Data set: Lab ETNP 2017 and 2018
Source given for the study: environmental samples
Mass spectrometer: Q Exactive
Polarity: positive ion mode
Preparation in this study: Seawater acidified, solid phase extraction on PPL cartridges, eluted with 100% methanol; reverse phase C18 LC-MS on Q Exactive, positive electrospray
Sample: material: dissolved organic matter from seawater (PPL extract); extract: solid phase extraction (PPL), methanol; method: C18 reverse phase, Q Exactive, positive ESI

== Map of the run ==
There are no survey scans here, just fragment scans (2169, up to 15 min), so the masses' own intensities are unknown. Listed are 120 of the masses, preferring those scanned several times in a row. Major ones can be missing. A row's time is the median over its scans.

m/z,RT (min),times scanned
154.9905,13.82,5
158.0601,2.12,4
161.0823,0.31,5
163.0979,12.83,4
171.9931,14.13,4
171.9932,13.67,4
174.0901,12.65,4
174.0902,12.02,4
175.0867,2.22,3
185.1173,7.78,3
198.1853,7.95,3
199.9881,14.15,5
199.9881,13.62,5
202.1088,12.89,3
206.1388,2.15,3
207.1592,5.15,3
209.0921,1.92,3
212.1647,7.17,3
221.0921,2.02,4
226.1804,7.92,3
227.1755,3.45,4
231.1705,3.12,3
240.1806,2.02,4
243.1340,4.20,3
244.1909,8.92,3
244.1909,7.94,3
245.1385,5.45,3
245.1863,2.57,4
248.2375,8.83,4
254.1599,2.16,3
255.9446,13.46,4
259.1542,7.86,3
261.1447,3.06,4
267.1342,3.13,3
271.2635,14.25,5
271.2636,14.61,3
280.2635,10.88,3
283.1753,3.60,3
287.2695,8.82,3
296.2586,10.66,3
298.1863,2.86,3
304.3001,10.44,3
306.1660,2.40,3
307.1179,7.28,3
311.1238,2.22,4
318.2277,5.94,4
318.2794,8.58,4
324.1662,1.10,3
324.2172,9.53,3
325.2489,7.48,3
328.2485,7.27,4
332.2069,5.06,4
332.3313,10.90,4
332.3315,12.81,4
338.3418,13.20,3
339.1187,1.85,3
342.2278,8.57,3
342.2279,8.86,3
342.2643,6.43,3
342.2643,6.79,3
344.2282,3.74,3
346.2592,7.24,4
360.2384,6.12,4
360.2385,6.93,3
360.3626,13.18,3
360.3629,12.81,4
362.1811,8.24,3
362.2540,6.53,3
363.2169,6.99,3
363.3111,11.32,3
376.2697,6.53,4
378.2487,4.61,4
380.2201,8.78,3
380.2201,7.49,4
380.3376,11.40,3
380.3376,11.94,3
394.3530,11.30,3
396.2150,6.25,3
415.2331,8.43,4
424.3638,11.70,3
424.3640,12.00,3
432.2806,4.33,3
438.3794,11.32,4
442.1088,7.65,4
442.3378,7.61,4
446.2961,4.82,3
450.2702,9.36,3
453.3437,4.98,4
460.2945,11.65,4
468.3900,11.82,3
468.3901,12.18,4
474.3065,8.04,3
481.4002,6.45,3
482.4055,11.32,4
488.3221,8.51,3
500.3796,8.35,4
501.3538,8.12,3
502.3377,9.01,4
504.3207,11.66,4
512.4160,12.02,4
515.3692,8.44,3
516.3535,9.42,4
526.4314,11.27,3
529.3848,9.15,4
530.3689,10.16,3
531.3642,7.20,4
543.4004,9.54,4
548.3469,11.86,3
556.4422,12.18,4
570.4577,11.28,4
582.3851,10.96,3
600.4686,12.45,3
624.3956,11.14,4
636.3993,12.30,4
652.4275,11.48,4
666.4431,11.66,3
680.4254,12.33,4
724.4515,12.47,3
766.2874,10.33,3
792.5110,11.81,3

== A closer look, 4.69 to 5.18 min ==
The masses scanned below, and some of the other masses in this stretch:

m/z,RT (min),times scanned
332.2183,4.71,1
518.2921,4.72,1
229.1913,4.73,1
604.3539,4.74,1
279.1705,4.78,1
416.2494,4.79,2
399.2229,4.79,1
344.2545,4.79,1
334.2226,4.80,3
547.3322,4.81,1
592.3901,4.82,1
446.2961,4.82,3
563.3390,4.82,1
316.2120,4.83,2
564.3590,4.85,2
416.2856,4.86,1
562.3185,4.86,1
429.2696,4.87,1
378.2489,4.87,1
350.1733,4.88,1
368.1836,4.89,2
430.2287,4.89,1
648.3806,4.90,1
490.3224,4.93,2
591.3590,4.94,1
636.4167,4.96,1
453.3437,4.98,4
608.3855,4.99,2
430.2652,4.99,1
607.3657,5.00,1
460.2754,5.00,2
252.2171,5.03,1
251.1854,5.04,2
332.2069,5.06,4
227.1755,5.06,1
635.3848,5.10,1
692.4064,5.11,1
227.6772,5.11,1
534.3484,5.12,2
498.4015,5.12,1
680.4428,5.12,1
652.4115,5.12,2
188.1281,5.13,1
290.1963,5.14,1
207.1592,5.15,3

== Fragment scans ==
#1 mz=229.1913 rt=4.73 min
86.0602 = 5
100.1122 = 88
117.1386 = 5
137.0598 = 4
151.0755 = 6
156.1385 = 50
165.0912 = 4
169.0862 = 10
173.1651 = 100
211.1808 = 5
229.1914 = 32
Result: Composition C12H25N2O2+; not identified further. Estimated probability 1.00. Likely class: Carboxylic acids and derivatives.
Annotated peaks: 86.0602 C4H8NO+ (C8H17NO lost); 100.1122 C6H14N+ (C6H11NO2 lost); 117.1386 C6H17N2+ (C6H8O2 lost); 156.1385 C9H18NO+ (C3H7NO lost); 173.1651 C9H21N2O+ (C3H4O lost); 211.1808 C12H23N2O+ (H2O lost); 229.1914 precursor

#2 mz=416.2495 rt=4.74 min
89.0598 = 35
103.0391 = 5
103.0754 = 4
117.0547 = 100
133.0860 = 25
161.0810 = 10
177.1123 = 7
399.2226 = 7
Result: Tentatively COC(=O)COCCOCCOCCOCCOCCOCCOCCO or a related isomer (C17H34O10, [M+NH4]+). Estimated probability 0.52. Likely class: Carboxylic acids and derivatives.
Annotated peaks: 89.0598 C4H9O2+; 103.0391 C4H7O3+; 103.0754 C5H11O2+; 117.0547 C5H9O3+; 133.0860 C6H13O3+; 161.0810 C7H13O4+; 177.1123 C8H17O4+; 399.2226 C17H35O10+ (NH3 lost)
Ranked candidates for C17H34O10 [M+NH4]+: COC(=O)COCCOCCOCCOCCOCCOCCOCCO 38%; none of these 62%

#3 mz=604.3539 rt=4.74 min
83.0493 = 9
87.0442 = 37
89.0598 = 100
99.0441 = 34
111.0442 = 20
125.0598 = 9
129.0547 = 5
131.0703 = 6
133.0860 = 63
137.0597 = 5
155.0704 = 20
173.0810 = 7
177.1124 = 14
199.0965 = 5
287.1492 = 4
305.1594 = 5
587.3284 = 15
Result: Ion C26H54NO14+, likely [M+NH4]+ of C26H50O14; structure open. Estimated probability 0.97.
Annotated peaks: 83.0493 C5H7O+; 87.0442 C4H7O2+; 89.0598 C4H9O2+; 99.0441 C5H7O2+; 111.0442 C6H7O2+; 125.0598 C7H9O2+; 129.0547 C6H9O3+; 131.0703 C6H11O3+; 133.0860 C6H13O3+; 137.0597 C8H9O2+; 155.0704 C8H11O3+; 173.0810 C8H13O4+; 177.1124 C8H17O4+; 199.0965 C10H15O4+; 287.1492 C14H23O6+; 305.1594 C14H25O7+; 587.3284 C26H51O14+ (NH3 lost)

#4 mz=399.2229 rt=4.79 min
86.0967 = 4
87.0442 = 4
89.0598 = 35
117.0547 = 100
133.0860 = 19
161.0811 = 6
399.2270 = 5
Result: Comes out with scan 2, and the two masses fit one molecule, C17H34O10, as [M+NH4]+ there and [M+H]+ here. Tentatively COC(=O)COCCOCCOCCOCCOCCOCCOCCO or a related isomer (C17H34O10, [M+H]+). Estimated probability 0.51.
Annotated peaks: 87.0442 C4H7O2+; 89.0598 C4H9O2+; 117.0547 C5H9O3+; 133.0860 C6H13O3+; 161.0811 C7H13O4+; 399.2270 precursor
Ranked candidates for C17H34O10 [M+H]+: COC(=O)COCCOCCOCCOCCOCCOCCOCCO 35%; O=C(O)CCOCCOCCOCCOCCOCCOCCOCCO 5%; none of these 60%

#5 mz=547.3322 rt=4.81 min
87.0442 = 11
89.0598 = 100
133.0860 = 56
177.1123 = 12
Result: [M+H]+ of C24H50O13, probably dodecaethylene glycol, OCCOCCOCCOCCOCCOCCOCCOCCOCCOCCOCCOCCO. Estimated probability 0.84. Likely class: Organooxygen compounds.
Annotated peaks: 87.0442 C4H7O2+; 89.0598 C4H9O2+ (piece *CCOCCO); 133.0860 C6H13O3+ (piece *CCOCCOCCO); 177.1123 C8H17O4+ (piece *CCOCCOCCOCCO)
Ranked candidates for C24H50O13 [M+H]+: dodecaethylene glycol, OCCOCCOCCOCCOCCOCCOCCOCCOCCOCCOCCOCCO 84%; none of these 16%

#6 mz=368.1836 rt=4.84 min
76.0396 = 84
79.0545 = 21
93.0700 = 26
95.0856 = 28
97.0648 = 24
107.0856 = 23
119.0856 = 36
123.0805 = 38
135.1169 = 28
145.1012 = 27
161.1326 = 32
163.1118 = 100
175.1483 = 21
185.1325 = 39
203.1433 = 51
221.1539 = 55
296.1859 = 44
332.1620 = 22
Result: Composition C20H27NNaO4+; not identified further. This ion alone may not settle the call. Estimated probability 0.94.
Annotated peaks: 76.0396 C2H6NO2+; 79.0545 C6H7+; 93.0700 C7H9+; 95.0856 C7H11+; 97.0648 C6H9O+; 107.0856 C8H11+; 119.0856 C9H11+; 123.0805 C8H11O+; 135.1169 C10H15+; 145.1012 C11H13+; 161.1326 C12H17+; 163.1118 C11H15O+; 175.1483 C13H19+ (C7H8NNaO4 lost); 185.1325 C14H17+ (C6H10NNaO4 lost); 203.1433 C14H19O+ (C6H8NNaO3 lost); 221.1539 C14H21O2+ (C6H6NNaO2 lost); 296.1859 C16H26NO4+ (C4HNa lost)

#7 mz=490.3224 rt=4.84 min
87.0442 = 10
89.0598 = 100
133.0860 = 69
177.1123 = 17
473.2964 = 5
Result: [M+NH4]+ of C21H44O11, probably COCCOCCOCCOCCOCCOCCOCCOCCOCCOCCO. Estimated probability 0.73. Likely class: Organooxygen compounds.
Annotated peaks: 87.0442 C4H7O2+; 89.0598 C4H9O2+; 133.0860 C6H13O3+; 177.1123 C8H17O4+; 473.2964 C21H45O11+ (NH3 lost)
Ranked candidates for C21H44O11 [M+NH4]+: COCCOCCOCCOCCOCCOCCOCCOCCOCCOCCO 73%; none of these 27%

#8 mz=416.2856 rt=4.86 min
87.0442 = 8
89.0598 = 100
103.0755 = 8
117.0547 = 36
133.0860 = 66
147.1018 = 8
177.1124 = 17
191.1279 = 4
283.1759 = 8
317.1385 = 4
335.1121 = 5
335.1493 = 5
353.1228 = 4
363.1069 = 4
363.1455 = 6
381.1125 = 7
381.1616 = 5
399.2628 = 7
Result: Ion C18H42NO9+, likely [M+NH4]+ of C18H38O9; structure open. Estimated probability 0.97.
Annotated peaks: 87.0442 C4H7O2+; 89.0598 C4H9O2+; 103.0755 C5H11O2+; 117.0547 C5H9O3+; 133.0860 C6H13O3+; 147.1018 C7H15O3+; 177.1124 C8H17O4+; 191.1279 C9H19O4+; 283.1759 C12H27O7+ (C6H15NO2 lost)

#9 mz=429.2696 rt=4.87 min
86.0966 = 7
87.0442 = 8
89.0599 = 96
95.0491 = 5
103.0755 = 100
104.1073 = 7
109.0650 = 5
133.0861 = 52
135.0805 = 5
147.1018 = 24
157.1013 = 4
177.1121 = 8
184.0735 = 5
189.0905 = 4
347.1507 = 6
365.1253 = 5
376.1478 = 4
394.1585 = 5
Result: [M+H]+ of C19H40O10, probably nonaethylene glycol monomethyl ether, COCCOCCOCCOCCOCCOCCOCCOCCOCCO. Estimated probability 0.73. Likely class: Organooxygen compounds.
Annotated peaks: 87.0442 C4H7O2+; 89.0599 C4H9O2+; 95.0491 C6H7O+; 103.0755 C5H11O2+ (piece *CCOCCOC); 109.0650 C7H9O+; 133.0861 C6H13O3+; 135.0805 C9H11O+; 147.1018 C7H15O3+ (piece *CCOCCOCCOC); 157.1013 C12H13+; 177.1121 C8H17O4+; 189.0905 C12H13O2+
Ranked candidates for C19H40O10 [M+H]+: nonaethylene glycol monomethyl ether, COCCOCCOCCOCCOCCOCCOCCOCCOCCO 73%; none of these 27%

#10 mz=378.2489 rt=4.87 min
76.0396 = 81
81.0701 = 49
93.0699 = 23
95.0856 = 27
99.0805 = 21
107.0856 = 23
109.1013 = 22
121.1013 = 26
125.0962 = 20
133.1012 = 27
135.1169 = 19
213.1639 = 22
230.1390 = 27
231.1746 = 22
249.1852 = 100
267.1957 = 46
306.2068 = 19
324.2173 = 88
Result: Ion C18H36NO7+, likely [M+H]+ of C18H35NO7; structure open. Estimated probability 0.85. Likely class: Carboxylic acids and derivatives.
Annotated peaks: 76.0396 C2H6NO2+; 81.0701 C6H9+; 93.0699 C7H9+; 95.0856 C7H11+; 99.0805 C6H11O+; 107.0856 C8H11+; 109.1013 C8H13+; 121.1013 C9H13+; 125.0962 C8H13O+; 133.1012 C10H13+; 135.1169 C10H15+; 213.1639 C16H21+; 230.1390 C11H20NO4+ (C7H16O3 lost); 231.1746 C16H23O+; 249.1852 C16H25O2+; 267.1957 C16H27O3+; 306.2068 C18H28NO3+; 324.2173 C18H30NO4+ (3 H2O lost)

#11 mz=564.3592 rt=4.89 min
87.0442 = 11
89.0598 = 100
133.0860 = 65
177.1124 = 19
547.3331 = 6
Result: Appears at about the same time as scan 5, and the two masses fit one molecule, C24H50O13, as [M+H]+ there and [M+NH4]+ here. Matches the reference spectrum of dodecaethylene glycol. Formula C24H50O13, ion [M+NH4]+, structure OCCOCCOCCOCCOCCOCCOCCOCCOCCOCCOCCOCCO.
Annotated peaks: 87.0442 C4H7O2+; 89.0598 C4H9O2+ (piece *CCOCCO); 133.0860 C6H13O3+ (piece *CCOCCOCCO); 177.1124 C8H17O4+ (piece *CCOCCOCCOCCO); 547.3331 C24H51O13+ (NH3 lost)

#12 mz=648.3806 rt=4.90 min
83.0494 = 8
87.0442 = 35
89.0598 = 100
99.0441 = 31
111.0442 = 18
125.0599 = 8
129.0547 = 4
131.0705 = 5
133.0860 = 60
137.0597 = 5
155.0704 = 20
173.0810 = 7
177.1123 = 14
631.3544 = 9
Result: Ion C28H58NO15+, likely [M+NH4]+ of C28H54O15; structure open. Estimated probability 0.97.
Annotated peaks: 83.0494 C5H7O+; 87.0442 C4H7O2+; 89.0598 C4H9O2+; 99.0441 C5H7O2+; 111.0442 C6H7O2+; 125.0599 C7H9O2+; 129.0547 C6H9O3+; 131.0705 C6H11O3+; 133.0860 C6H13O3+; 137.0597 C8H9O2+; 155.0704 C8H11O3+; 173.0810 C8H13O4+; 177.1123 C8H17O4+; 631.3544 C28H55O15+ (NH3 lost)
Ranked candidates for C28H54O15 [M+NH4]+: OCCOCCOCCOCCOCCOCCOC1COC2C(OCCOCCOCCOCCOCCO)COC12 (in silico) 14%; none of these 86%

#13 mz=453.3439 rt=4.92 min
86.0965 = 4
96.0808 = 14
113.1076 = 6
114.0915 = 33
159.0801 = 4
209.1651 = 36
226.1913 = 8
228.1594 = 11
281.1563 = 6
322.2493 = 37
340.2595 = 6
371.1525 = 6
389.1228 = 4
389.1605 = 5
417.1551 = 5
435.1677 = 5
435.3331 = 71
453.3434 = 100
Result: Composition C24H45N4O4+; not identified further. Estimated probability 0.99. Likely class: Lactams.
Annotated peaks: 86.0965 C5H12N+; 96.0808 C6H10N+; 113.1076 C6H13N2+; 114.0915 C6H12NO+; 159.0801 C11H11O+; 209.1651 C12H21N2O+; 226.1913 C12H24N3O+; 228.1594 C12H22NO3+; 322.2493 C18H32N3O2+ (C6H13NO2 lost); 340.2595 C18H34N3O3+ (C6H11NO lost); 435.3331 C24H43N4O3+ (H2O lost); 453.3434 precursor

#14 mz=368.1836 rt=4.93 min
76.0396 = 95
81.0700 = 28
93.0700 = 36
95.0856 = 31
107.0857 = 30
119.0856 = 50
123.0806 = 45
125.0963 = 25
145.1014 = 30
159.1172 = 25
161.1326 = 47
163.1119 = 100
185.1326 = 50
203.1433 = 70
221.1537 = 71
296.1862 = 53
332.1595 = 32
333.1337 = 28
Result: Tentative composition C20H27NNaO4+. This ion alone may not settle the call. Estimated probability 0.84.
Annotated peaks: 76.0396 C2H6NO2+; 81.0700 C6H9+; 93.0700 C7H9+; 95.0856 C7H11+; 107.0857 C8H11+; 119.0856 C9H11+; 123.0806 C8H11O+; 125.0963 C8H13O+; 145.1014 C11H13+; 159.1172 C12H15+; 161.1326 C12H17+; 163.1119 C11H15O+; 185.1326 C14H17+ (C6H10NNaO4 lost); 203.1433 C14H19O+ (C6H8NNaO3 lost); 221.1537 C14H21O2+ (C6H6NNaO2 lost); 296.1862 C16H26NO4+ (C4HNa lost)

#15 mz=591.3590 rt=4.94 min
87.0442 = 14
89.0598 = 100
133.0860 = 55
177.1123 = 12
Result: Putatively HO-PEG13-OH (C26H54O14, [M+H]+): OCCOCCOCCOCCOCCOCCOCCOCCOCCOCCOCCOCCOCCO.
Annotated peaks: 87.0442 C4H7O2+; 89.0598 C4H9O2+ (piece *CCOCCO); 133.0860 C6H13O3+ (piece *CCOCCOCCO); 177.1123 C8H17O4+ (piece *CCOCCOCCOCCO)

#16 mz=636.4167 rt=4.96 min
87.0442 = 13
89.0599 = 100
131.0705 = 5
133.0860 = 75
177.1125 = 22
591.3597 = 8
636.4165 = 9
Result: Ion C28H62NO14+, likely [M+NH4]+ of C28H58O14; structure open. Estimated probability 0.94. Likely class: Organooxygen compounds.
Annotated peaks: 87.0442 C4H7O2+; 89.0599 C4H9O2+; 131.0705 C6H11O3+; 133.0860 C6H13O3+; 177.1125 C8H17O4+; 591.3597 C26H55O14+ (C2H7N lost); 636.4165 precursor
Ranked candidates for C28H58O14 [M+NH4]+: CCOCCOCCOCCOCCOCCOCCOCCOCCOCCOCCOCCOCCOCCO 19%; OCCOCCOCCOCCOCCOCCOCCCCOCCOCCOCCOCCOCCOCCO (in silico) 13%; none of these 68%

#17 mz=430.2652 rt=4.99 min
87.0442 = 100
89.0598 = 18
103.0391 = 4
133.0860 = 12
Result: Ion C18H40NO10+, likely [M+NH4]+ of C18H36O10; structure open. Estimated probability 1.00.
Annotated peaks: 87.0442 C4H7O2+; 89.0598 C4H9O2+; 103.0391 C4H7O3+; 133.0860 C6H13O3+
Ranked candidates for C18H36O10 [M+NH4]+: CC(=O)OCCOCCOCCOCCOCCOCCOCCOCCO (in silico) 19%; OCCOCCOCCOC=COCCOCCOCCOCCOCCO 4%; none of these 77%

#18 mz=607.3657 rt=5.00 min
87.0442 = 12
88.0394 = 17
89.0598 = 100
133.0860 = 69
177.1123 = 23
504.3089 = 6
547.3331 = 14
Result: Ion C25H55N2O14+, likely [M+NH4]+ of C25H51NO14; structure open. Estimated probability 0.80.
Annotated peaks: 87.0442 C4H7O2+; 88.0394 C3H6NO2+; 89.0598 C4H9O2+; 133.0860 C6H13O3+; 177.1123 C8H17O4+; 547.3331 C24H51O13+ (CH4N2O lost)
Ranked candidates for C25H51NO14 [M+NH4]+: NC(=O)OCCOCCOCCOCCOCCOCCOCCOCCOCCOCCOCCOCCO (in silico) 16%; none of these 84%

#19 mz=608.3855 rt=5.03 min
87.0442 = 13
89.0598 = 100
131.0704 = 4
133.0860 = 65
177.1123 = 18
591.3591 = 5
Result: Comes out with scan 15, and the two masses fit one molecule, C26H54O14, as [M+H]+ there and [M+NH4]+ here. C26H54O14, [M+NH4]+: HO-PEG13-OH or an isomer (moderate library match). OCCOCCOCCOCCOCCOCCOCCOCCOCCOCCOCCOCCOCCO.
Annotated peaks: 87.0442 C4H7O2+; 89.0598 C4H9O2+; 133.0860 C6H13O3+; 177.1123 C8H17O4+

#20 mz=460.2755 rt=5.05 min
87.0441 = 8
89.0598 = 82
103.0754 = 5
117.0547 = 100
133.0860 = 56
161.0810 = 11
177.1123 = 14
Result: [M+NH4]+ of C19H38O11, probably COC(=O)COCCOCCOCCOCCOCCOCCOCCOCCO. Estimated probability 0.73. Likely class: Carboxylic acids and derivatives.
Annotated peaks: 87.0441 C4H7O2+; 89.0598 C4H9O2+ (piece *CCOCCO); 103.0754 C5H11O2+; 117.0547 C5H9O3+; 133.0860 C6H13O3+ (piece *CCOCCOCCO); 161.0810 C7H13O4+; 177.1123 C8H17O4+ (piece *CCOCCOCCOCCO)
Ranked candidates for C19H38O11 [M+NH4]+: COC(=O)COCCOCCOCCOCCOCCOCCOCCOCCO 73%; O=C(O)CCOCCOCCOCCOCCOCCOCCOCCOCCO 5%; none of these 22%

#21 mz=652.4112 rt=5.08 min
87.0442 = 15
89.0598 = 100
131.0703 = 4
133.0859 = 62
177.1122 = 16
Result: [M+NH4]+ of C28H58O15. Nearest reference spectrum HO-PEG14-OH, OCCOCCOCCOCCOCCOCCOCCOCCOCCOCCOCCOCCOCCOCCO; the fit is partial, so an isomer is as likely.
Annotated peaks: 87.0442 C4H7O2+; 89.0598 C4H9O2+; 131.0703 C6H11O3+; 133.0859 C6H13O3+; 177.1122 C8H17O4+

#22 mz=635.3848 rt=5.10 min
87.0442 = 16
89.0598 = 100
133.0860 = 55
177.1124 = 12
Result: Comes out with scan 21, and the two masses fit one molecule, C28H58O15, as [M+NH4]+ there and [M+H]+ here. [M+H]+ of C28H58O15, probably HO-PEG14-OH, OCCOCCOCCOCCOCCOCCOCCOCCOCCOCCOCCOCCOCCOCCO. Estimated probability 0.83. Likely class: Organooxygen compounds.
Annotated peaks: 87.0442 C4H7O2+; 89.0598 C4H9O2+ (piece *CCOCCO); 133.0860 C6H13O3+ (piece *CCOCCOCCO); 177.1124 C8H17O4+ (piece *CCOCCOCCOCCO)
Ranked candidates for C28H58O15 [M+H]+: HO-PEG14-OH, OCCOCCOCCOCCOCCOCCOCCOCCOCCOCCOCCOCCOCCOCCO 83%; none of these 17%

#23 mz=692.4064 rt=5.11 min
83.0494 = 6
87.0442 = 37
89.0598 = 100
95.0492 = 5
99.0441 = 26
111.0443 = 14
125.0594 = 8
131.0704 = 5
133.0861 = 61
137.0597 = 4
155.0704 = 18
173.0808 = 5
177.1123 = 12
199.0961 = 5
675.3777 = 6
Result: Ion C30H62NO16+, likely [M+NH4]+ of C30H58O16; structure open. Estimated probability 0.98.
Annotated peaks: 83.0494 C5H7O+; 87.0442 C4H7O2+; 89.0598 C4H9O2+; 95.0492 C6H7O+; 99.0441 C5H7O2+; 111.0443 C6H7O2+; 125.0594 C7H9O2+; 131.0704 C6H11O3+; 133.0861 C6H13O3+; 137.0597 C8H9O2+; 155.0704 C8H11O3+; 173.0808 C8H13O4+; 177.1123 C8H17O4+; 199.0961 C10H15O4+

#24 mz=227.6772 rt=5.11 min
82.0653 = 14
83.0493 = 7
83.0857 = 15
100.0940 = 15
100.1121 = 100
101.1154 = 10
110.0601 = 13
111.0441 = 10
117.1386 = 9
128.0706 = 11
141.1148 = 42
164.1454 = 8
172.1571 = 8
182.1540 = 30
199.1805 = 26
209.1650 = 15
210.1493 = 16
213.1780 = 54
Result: Formula: undetermined. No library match.

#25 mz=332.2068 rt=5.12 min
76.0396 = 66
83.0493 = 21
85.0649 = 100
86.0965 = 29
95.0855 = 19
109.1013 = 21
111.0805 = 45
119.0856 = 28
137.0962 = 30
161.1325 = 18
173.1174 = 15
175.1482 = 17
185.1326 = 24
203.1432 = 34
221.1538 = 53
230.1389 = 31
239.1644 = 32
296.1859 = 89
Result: Composition C16H30NO6+; not identified further. Estimated probability 0.94.
Annotated peaks: 76.0396 C2H6NO2+; 83.0493 C5H7O+; 85.0649 C5H9O+; 86.0965 C5H12N+; 95.0855 C7H11+; 109.1013 C8H13+; 111.0805 C7H11O+; 119.0856 C9H11+; 137.0962 C9H13O+ (C7H17NO5 lost); 161.1325 C12H17+; 173.1174 C9H17O3+ (C7H13NO3 lost); 175.1482 C13H19+; 185.1326 C14H17+; 203.1432 C14H19O+; 221.1538 C14H21O2+; 230.1389 C11H20NO4+ (C5H10O2 lost); 239.1644 C14H23O3+ (C2H7NO3 lost); 296.1859 C16H26NO4+ (2 H2O lost)

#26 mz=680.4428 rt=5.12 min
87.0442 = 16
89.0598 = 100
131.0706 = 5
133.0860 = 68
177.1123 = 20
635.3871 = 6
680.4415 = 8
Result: Ion C30H66NO15+, likely [M+NH4]+ of C30H62O15; structure open. Estimated probability 0.87. Likely class: Organooxygen compounds.
Annotated peaks: 87.0442 C4H7O2+; 89.0598 C4H9O2+; 131.0706 C6H11O3+; 133.0860 C6H13O3+; 177.1123 C8H17O4+; 635.3871 C28H59O15+ (C2H7N lost); 680.4415 precursor
Ranked candidates for C30H62O15 [M+NH4]+: CCOCCOCCOCCOCCOCCOCCOCCOCCOCCOCCOCCOCCOCCOCCO 43%; OCCOCCOCCOCCOCCOCCOCCCCOCCOCCOCCOCCOCCOCCOCCO 17%; none of these 40%

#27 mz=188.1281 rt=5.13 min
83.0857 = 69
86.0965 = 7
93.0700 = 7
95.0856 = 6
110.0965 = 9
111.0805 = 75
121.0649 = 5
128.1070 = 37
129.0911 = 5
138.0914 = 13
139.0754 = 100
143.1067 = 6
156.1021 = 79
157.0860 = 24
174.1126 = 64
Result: Ion C9H18NO3+, likely [M+H]+ of C9H17NO3; structure open. Estimated probability 0.93. Likely class: Fatty Acyls.
Annotated peaks: 83.0857 C6H11+ (C3H7NO3 lost); 86.0965 C5H12N+ (C4H6O3 lost); 93.0700 C7H9+; 95.0856 C7H11+ (C2H7NO3 lost); 110.0965 C7H12N+ (C2H6O3 lost); 111.0805 C7H11O+ (C2H7NO2 lost); 121.0649 C8H9O+; 128.1070 C7H14NO+ (C2H4O2 lost); 129.0911 C7H13O2+ (C2H5NO lost); 138.0914 C8H12NO+; 139.0754 C8H11O2+; 143.1067 C8H15O2+ (CH3NO lost); 156.1021 C8H14NO2+ (CH4O lost); 157.0860 C8H13O3+ (CH5N lost); 174.1126 C8H16NO3+ (CH2 lost)
Ranked candidates for C9H17NO3 [M+H]+: methyl 8-amino-8-oxooctanoate, COC(=O)CCCCCCC(N)=O 19%; 9-amino-9-oxononanoic acid, NC(=O)CCCCCCCC(=O)O 4%; none of these 77%

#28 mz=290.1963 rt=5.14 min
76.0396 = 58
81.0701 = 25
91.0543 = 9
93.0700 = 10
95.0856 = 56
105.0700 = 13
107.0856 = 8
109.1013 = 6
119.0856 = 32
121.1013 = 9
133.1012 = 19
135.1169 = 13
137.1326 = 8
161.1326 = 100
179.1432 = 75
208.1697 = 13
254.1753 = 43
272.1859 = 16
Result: Ion C14H28NO5+, likely [M+H]+ of C14H27NO5; structure open. Estimated probability 0.98. Likely class: Carboxylic acids and derivatives.
Annotated peaks: 76.0396 C2H6NO2+; 81.0701 C6H9+; 91.0543 C7H7+; 93.0700 C7H9+; 95.0856 C7H11+ (C7H17NO5 lost); 105.0700 C8H9+; 107.0856 C8H11+; 109.1013 C8H13+ (C6H15NO5 lost); 119.0856 C9H11+; 121.1013 C9H13+; 133.1012 C10H13+; 135.1169 C10H15+; 137.1326 C10H17+ (C4H11NO5 lost); 161.1326 C12H17+; 179.1432 C12H19O+; 208.1697 C13H22NO+; 254.1753 C14H24NO3+ (2 H2O lost); 272.1859 C14H26NO4+ (H2O lost)

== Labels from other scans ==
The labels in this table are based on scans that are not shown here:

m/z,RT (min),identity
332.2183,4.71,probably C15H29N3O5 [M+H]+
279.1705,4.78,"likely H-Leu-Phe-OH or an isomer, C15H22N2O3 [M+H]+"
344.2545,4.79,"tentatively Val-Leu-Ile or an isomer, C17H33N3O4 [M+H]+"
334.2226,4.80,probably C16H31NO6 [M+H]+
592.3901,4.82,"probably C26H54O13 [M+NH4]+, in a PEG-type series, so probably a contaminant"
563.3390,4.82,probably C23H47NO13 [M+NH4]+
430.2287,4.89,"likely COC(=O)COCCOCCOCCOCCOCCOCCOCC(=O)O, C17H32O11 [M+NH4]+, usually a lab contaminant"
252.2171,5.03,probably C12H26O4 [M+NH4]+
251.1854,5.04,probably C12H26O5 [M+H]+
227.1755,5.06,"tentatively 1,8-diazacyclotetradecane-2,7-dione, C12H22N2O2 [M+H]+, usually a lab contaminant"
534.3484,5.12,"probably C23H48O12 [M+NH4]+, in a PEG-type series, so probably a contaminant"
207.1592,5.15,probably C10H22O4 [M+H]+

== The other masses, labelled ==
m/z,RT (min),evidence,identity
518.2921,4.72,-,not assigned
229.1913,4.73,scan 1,C12H25N2O2+
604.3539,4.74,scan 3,"probably C26H50O14 [M+NH4]+, in a PEG-type series, so probably a contaminant"
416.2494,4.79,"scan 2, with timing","probably [M+NH4]+ of the molecule that gives 399.2229 (tentatively COC(=O)COCCOCCOCCOCCOCCOCCOCCO or an isomer), usually a lab contaminant"
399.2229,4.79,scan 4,"tentatively COC(=O)COCCOCCOCCOCCOCCOCCOCCO or an isomer, C17H34O10 [M+H]+, usually a lab contaminant"
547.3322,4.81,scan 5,"likely dodecaethylene glycol, C24H50O13 [M+H]+, usually a lab contaminant"
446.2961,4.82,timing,"probably [M+NH4]+ of the molecule that gives 429.2696 (likely nonaethylene glycol monomethyl ether), usually a lab contaminant"
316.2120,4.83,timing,probably [M+H-H2O]+ of the molecule that gives 334.2226 (C16H31NO6)
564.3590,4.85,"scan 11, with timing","probably [M+NH4]+ of the molecule that gives 547.3322 (likely dodecaethylene glycol), usually a lab contaminant"
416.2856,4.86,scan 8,probably C18H38O9 [M+NH4]+
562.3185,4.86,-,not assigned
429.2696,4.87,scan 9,"likely nonaethylene glycol monomethyl ether, C19H40O10 [M+H]+, usually a lab contaminant"
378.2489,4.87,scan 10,probably C18H35NO7 [M+H]+
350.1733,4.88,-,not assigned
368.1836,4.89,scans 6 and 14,probably C20H27NNaO4+
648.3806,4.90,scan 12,"probably C28H54O15 [M+NH4]+, in a PEG-type series, so probably a contaminant"
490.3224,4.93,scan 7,"likely COCCOCCOCCOCCOCCOCCOCCOCCOCCOCCO, C21H44O11 [M+NH4]+, usually a lab contaminant"
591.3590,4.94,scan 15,"putatively HO-PEG13-OH, C26H54O14 [M+H]+, usually a lab contaminant"
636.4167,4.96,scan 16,"probably C28H58O14 [M+NH4]+, in a PEG-type series, so probably a contaminant"
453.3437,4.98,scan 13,C24H45N4O4+
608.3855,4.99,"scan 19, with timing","probably [M+NH4]+ of the molecule that gives 591.3590 (putatively HO-PEG13-OH), usually a lab contaminant"
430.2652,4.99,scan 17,probably C18H36O10 [M+NH4]+
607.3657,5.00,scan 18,probably C25H51NO14 [M+NH4]+
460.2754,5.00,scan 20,"likely COC(=O)COCCOCCOCCOCCOCCOCCOCCOCCO, C19H38O11 [M+NH4]+, usually a lab contaminant"
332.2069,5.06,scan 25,C16H30NO6+
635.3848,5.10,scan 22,"likely HO-PEG14-OH, C28H58O15 [M+H]+, usually a lab contaminant"
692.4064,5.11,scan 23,"probably C30H58O16 [M+NH4]+, in a PEG-type series, so probably a contaminant"
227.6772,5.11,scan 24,not assigned
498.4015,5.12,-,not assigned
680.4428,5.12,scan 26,"probably C30H62O15 [M+NH4]+, in a PEG-type series, so probably a contaminant"
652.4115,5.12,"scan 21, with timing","probably [M+NH4]+ of the molecule that gives 635.3848 (likely HO-PEG14-OH), usually a lab contaminant"
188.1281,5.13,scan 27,probably C9H17NO3 [M+H]+
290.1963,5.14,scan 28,probably C14H27NO5 [M+H]+

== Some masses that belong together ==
- At 4.79 min, 2 masses probably come from one molecule, tentatively COC(=O)COCCOCCOCCOCCOCCOCCOCCO or an isomer (C17H34O10), usually a lab contaminant: 399.2229 [M+H]+ and 416.2494 [M+NH4]+.
- At 4.80 min, 2 masses probably come from one molecule, C16H31NO6: 334.2226 [M+H]+ and 316.2120 [M+H-H2O]+.
- At 4.81 min, 2 masses probably come from one molecule, likely dodecaethylene glycol (C24H50O13), usually a lab contaminant: 547.3322 [M+H]+ and 564.3590 [M+NH4]+.
- At 4.87 min, 2 masses probably come from one molecule, likely nonaethylene glycol monomethyl ether (C19H40O10), usually a lab contaminant: 429.2696 [M+H]+ and 446.2961 [M+NH4]+.
- At 4.94 min, 2 masses probably come from one molecule, putatively HO-PEG13-OH (C26H54O14), usually a lab contaminant: 591.3590 [M+H]+ and 608.3855 [M+NH4]+.
- At 5.10 min, 2 masses probably come from one molecule, likely HO-PEG14-OH (C28H58O15), usually a lab contaminant: 635.3848 [M+H]+ and 652.4115 [M+NH4]+.